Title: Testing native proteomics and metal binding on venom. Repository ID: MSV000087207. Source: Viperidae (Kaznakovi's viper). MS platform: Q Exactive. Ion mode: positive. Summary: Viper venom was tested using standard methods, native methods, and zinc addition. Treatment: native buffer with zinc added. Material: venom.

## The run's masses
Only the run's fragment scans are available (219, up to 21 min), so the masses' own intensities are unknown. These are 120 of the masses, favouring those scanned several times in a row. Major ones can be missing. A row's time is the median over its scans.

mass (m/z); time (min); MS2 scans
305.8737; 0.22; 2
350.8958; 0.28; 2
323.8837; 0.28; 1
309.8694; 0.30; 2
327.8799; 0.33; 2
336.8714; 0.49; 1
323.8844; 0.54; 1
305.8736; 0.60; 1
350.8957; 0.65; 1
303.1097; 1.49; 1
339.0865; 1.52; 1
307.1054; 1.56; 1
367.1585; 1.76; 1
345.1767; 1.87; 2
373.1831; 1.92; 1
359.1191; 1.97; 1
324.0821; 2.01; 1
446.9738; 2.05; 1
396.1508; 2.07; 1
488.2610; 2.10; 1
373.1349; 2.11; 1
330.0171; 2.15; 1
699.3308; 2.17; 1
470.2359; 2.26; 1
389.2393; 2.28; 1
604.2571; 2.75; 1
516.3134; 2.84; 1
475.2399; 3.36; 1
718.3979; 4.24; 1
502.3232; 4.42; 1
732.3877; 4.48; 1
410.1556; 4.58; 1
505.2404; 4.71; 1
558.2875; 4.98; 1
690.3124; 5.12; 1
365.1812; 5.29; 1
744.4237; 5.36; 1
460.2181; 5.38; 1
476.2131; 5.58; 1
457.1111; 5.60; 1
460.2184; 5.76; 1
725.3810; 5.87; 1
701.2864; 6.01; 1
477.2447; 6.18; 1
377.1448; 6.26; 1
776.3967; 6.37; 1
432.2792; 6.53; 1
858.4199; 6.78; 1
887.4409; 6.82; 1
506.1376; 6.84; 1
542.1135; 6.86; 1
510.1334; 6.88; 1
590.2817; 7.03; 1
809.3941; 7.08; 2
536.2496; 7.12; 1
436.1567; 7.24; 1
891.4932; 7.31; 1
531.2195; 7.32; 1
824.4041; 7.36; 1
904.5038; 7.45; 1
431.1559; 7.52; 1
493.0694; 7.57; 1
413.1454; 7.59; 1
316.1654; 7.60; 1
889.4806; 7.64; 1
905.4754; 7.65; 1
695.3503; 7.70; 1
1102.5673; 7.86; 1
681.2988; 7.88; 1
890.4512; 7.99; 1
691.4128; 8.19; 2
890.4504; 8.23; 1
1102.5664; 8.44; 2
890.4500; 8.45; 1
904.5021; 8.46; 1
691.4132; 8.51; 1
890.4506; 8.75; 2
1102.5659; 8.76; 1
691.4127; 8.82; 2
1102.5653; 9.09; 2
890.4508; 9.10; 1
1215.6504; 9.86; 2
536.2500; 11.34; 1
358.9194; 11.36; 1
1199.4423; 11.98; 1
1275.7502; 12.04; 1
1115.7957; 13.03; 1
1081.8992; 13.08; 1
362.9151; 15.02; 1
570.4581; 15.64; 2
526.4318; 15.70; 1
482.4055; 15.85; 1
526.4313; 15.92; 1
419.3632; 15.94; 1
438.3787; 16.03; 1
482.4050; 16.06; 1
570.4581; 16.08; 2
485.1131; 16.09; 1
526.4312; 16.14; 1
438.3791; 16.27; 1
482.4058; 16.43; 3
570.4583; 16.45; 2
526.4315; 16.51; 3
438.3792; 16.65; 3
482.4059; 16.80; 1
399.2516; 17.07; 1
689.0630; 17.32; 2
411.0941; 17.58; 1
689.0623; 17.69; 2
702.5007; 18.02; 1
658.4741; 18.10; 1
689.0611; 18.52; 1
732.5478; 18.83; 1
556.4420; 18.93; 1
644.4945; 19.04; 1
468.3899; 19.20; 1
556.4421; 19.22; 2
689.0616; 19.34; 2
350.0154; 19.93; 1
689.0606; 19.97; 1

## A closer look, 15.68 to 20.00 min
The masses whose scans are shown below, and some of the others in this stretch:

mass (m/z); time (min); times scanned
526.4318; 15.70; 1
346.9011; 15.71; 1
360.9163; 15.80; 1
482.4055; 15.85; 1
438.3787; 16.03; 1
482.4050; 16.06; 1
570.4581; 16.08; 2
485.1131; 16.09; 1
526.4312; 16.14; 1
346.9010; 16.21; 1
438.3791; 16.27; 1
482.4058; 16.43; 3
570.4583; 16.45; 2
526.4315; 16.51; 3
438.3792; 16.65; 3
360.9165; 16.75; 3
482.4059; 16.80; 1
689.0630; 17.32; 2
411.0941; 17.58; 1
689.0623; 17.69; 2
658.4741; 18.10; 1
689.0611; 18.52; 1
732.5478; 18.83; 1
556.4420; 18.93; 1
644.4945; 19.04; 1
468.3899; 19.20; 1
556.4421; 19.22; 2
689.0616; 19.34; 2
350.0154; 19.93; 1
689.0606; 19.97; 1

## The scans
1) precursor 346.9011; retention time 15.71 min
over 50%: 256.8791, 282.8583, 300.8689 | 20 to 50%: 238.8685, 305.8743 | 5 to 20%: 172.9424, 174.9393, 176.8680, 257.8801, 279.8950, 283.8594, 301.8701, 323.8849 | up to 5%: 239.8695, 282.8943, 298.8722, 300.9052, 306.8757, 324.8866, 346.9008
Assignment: Reads as inorganic or metal-containing ion. (p = 0.80)

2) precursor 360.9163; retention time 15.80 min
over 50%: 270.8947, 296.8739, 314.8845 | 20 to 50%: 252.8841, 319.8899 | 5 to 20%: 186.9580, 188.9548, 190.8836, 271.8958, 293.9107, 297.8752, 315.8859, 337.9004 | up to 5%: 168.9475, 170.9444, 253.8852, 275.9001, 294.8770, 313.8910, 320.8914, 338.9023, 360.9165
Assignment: Reads as inorganic or metal-containing ion. (p = 0.80)

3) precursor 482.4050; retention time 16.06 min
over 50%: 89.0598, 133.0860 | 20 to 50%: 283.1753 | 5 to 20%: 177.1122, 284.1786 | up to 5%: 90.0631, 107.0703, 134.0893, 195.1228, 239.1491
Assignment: C25H56NO7+; most likely C25H52O7 as [M+NH4]+. No structure assigned. (p = 0.83).
Structure candidates for C25H52O7 [M+NH4]+, most likely first: CCCCCCCCCCCCCOCCOCCOCCOCCOCCOCCO 0.13 | CCCCCCCCCCCC(C)OCCOCCOCCOCCOCCOCCO (in silico) 0.07 | something else 0.80
Peaks: 283.1753 = C12H27O7+

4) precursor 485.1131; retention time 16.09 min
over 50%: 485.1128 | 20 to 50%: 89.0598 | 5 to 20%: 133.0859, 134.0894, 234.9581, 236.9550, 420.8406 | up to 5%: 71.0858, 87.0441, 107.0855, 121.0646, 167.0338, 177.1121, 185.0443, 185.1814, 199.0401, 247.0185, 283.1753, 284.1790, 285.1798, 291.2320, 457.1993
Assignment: Small ions: 89.0598 C4H9O2+, 87.0441 C4H7O2+, 71.0858 C5H11+.

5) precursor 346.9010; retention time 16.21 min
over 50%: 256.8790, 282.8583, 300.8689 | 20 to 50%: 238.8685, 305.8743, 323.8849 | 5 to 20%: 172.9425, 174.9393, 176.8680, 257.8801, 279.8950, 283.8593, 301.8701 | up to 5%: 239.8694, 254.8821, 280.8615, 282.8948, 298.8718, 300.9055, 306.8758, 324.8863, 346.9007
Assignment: Reads as inorganic or metal-containing ion. (p = 0.80)

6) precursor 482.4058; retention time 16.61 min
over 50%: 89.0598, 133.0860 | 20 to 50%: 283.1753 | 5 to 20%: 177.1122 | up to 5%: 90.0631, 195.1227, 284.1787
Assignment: C25H56NO7+; most likely C25H52O7 as [M+NH4]+. No structure assigned. (p = 0.83).
Structure candidates for C25H52O7 [M+NH4]+, most likely first: CCCCCCCCCCCCCOCCOCCOCCOCCOCCOCCO 0.13 | CCCCCCCCCCCC(C)OCCOCCOCCOCCOCCOCCO (in silico) 0.07 | something else 0.80
Peaks: 283.1753 = C12H27O7+

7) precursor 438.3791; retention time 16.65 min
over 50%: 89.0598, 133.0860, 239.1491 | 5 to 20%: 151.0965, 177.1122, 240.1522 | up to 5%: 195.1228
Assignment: C23H52NO6+; most likely C23H48O6 as [M+NH4]+. No structure assigned. (p = 0.88). Class: Organooxygen compounds.
Structure candidates for C23H48O6 [M+NH4]+, most likely first: 2-[2-[2-[2-(2-tridecoxyethoxy)ethoxy]ethoxy]ethoxy]ethanol, CCCCCCCCCCCCCOCCOCCOCCOCCOCCO 0.20 | CCCCCCCCCCCC(C)OCCOCCOCCOCCOCCO (in silico) 0.11 | something else 0.69
Peaks: 239.1491 = C10H23O6+ | 151.0965 = C6H15O4+

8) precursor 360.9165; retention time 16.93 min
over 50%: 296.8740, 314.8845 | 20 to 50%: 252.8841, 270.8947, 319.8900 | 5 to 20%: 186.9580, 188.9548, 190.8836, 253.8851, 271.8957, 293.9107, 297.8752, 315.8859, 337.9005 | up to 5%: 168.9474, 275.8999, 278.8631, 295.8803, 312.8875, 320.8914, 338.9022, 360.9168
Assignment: Reads as inorganic or metal-containing ion. (p = 0.80)

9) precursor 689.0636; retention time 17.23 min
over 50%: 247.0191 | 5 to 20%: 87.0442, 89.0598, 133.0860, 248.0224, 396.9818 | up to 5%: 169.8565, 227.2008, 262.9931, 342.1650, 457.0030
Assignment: Small ions: 89.0598 C4H9O2+, 87.0442 C4H7O2+.

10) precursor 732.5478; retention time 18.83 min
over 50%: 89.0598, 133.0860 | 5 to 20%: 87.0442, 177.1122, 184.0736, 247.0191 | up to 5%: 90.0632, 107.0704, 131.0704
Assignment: Tentatively CCCCCCCCCCCCOCCOCCOCCOCCOCCOCCOCCOCCOCCOCCOCCOCCO or a related isomer (C36H74O13, [M+NH4]+). (p = 0.57). Class: Organooxygen compounds.
Peaks: 177.1122 = C8H17O4+ | 133.0860 = C6H13O3+ | 89.0598 = C4H9O2+ | 87.0442 = C4H7O2+

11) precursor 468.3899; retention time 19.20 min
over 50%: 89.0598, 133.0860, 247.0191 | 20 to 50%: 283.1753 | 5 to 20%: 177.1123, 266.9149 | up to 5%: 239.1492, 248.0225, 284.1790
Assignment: C24H54NO7+; most likely C24H50O7 as [M+NH4]+. No structure assigned. (p = 0.74). Class: Organooxygen compounds.
Structure candidates for C24H50O7 [M+NH4]+, most likely first: Hexaethylene glycol monododecyl ether, CCCCCCCCCCCCOCCOCCOCCOCCOCCOCCO 0.14 | CCCCCCCCCCC(C)OCCOCCOCCOCCOCCOCCO (in silico) 0.10 | CC(C)CC(C)CC(CC(C)C)OCCOCCOCCOCCOCCOCCO 0.05 | something else 0.71
Peaks: 283.1753 = C12H27O7+

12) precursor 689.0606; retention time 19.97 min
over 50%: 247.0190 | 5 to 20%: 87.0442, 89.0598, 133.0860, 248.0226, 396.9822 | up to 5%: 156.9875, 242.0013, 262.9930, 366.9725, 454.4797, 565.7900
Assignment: Small ions: 89.0598 C4H9O2+, 87.0442 C4H7O2+.

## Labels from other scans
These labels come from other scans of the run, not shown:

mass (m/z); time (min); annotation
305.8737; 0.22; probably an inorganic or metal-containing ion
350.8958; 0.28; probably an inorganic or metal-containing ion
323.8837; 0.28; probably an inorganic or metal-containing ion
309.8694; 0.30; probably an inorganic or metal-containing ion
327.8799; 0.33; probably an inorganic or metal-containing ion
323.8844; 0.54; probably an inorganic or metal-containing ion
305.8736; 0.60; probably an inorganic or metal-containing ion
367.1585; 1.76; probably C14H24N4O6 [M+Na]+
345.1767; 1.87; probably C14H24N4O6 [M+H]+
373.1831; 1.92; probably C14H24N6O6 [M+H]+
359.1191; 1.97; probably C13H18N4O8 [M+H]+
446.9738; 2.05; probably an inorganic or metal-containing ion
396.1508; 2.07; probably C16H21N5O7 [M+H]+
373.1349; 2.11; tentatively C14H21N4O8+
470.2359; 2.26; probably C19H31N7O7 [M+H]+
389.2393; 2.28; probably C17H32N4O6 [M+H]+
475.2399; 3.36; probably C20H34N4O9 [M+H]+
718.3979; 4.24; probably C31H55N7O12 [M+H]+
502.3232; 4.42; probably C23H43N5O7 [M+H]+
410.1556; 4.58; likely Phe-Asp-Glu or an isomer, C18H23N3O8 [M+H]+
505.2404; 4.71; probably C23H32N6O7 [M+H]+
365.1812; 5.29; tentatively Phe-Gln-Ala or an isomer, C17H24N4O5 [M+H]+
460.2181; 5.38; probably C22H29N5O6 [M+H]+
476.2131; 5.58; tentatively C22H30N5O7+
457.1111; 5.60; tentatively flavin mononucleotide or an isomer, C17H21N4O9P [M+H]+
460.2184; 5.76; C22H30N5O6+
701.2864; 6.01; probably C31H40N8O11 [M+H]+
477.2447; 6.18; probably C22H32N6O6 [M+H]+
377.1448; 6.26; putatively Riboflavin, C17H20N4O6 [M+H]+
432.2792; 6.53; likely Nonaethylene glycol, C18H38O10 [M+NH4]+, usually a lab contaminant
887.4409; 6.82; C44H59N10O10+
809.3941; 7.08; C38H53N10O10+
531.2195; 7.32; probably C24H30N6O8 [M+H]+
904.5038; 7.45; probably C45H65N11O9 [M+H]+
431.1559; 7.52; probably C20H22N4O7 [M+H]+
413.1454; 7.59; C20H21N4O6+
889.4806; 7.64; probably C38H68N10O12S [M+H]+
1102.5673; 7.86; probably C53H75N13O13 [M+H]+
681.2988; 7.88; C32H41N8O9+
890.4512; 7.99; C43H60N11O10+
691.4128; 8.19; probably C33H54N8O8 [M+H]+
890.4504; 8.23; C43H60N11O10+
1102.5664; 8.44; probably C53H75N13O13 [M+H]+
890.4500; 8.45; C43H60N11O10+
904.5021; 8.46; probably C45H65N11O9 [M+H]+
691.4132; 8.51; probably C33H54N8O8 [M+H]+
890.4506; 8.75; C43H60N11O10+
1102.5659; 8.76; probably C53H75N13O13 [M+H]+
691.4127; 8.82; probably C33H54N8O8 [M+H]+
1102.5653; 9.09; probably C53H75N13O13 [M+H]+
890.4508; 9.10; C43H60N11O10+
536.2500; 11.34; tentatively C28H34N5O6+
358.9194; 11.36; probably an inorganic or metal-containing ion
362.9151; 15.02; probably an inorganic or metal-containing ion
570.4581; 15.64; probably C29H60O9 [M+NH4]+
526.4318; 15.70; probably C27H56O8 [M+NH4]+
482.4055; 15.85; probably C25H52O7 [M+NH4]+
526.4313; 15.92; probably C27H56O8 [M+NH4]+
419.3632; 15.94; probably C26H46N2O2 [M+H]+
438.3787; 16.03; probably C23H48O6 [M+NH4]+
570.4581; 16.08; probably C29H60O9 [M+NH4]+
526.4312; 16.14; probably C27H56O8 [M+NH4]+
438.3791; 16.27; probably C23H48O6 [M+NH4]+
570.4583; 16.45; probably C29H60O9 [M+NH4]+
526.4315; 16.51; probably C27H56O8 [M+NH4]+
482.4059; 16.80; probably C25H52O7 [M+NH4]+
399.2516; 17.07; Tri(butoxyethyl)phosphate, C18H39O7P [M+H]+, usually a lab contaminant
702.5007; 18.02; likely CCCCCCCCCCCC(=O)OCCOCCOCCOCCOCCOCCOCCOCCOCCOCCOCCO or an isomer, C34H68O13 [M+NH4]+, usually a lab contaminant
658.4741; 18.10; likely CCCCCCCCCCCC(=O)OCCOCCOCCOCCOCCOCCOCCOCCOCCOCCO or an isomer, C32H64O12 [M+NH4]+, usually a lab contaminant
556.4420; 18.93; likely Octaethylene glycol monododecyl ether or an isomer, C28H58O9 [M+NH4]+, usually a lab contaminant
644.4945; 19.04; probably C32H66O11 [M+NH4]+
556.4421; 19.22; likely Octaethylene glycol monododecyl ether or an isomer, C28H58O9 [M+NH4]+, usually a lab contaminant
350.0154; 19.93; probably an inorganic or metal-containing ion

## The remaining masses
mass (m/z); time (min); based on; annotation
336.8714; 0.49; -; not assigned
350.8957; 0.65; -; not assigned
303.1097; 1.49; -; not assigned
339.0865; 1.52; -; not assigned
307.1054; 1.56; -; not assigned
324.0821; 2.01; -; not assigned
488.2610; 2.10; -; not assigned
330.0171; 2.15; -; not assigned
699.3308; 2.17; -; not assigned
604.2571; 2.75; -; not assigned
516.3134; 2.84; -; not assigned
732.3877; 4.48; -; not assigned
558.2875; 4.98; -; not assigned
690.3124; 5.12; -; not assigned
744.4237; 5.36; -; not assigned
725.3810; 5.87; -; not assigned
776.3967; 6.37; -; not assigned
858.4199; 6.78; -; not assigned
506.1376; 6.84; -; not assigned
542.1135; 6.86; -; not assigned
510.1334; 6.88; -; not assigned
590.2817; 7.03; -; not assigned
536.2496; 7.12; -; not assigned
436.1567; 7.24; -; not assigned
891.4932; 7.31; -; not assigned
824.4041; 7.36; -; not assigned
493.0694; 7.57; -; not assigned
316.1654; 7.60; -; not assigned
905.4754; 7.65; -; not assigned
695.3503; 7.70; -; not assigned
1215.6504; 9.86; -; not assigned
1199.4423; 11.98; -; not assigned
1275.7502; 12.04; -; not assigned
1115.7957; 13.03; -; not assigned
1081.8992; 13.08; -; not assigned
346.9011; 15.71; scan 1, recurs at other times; probably an inorganic or metal-containing ion (perhaps background, or a peak's tail)
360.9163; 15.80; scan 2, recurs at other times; probably an inorganic or metal-containing ion (perhaps background, or a peak's tail)
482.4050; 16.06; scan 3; probably C25H52O7 [M+NH4]+
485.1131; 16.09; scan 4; not assigned
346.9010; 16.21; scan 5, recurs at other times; probably an inorganic or metal-containing ion (perhaps background, or a peak's tail)
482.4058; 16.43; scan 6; probably C25H52O7 [M+NH4]+
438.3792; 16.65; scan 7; probably C23H48O6 [M+NH4]+
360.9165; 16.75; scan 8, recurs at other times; probably an inorganic or metal-containing ion (perhaps background, or a peak's tail)
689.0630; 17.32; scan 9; not assigned
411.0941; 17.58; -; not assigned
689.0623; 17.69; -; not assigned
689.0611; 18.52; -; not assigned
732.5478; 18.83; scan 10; tentatively CCCCCCCCCCCCOCCOCCOCCOCCOCCOCCOCCOCCOCCOCCOCCOCCO or an isomer, C36H74O13 [M+NH4]+, usually a lab contaminant
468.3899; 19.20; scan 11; probably C24H50O7 [M+NH4]+
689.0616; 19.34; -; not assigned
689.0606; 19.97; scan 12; not assigned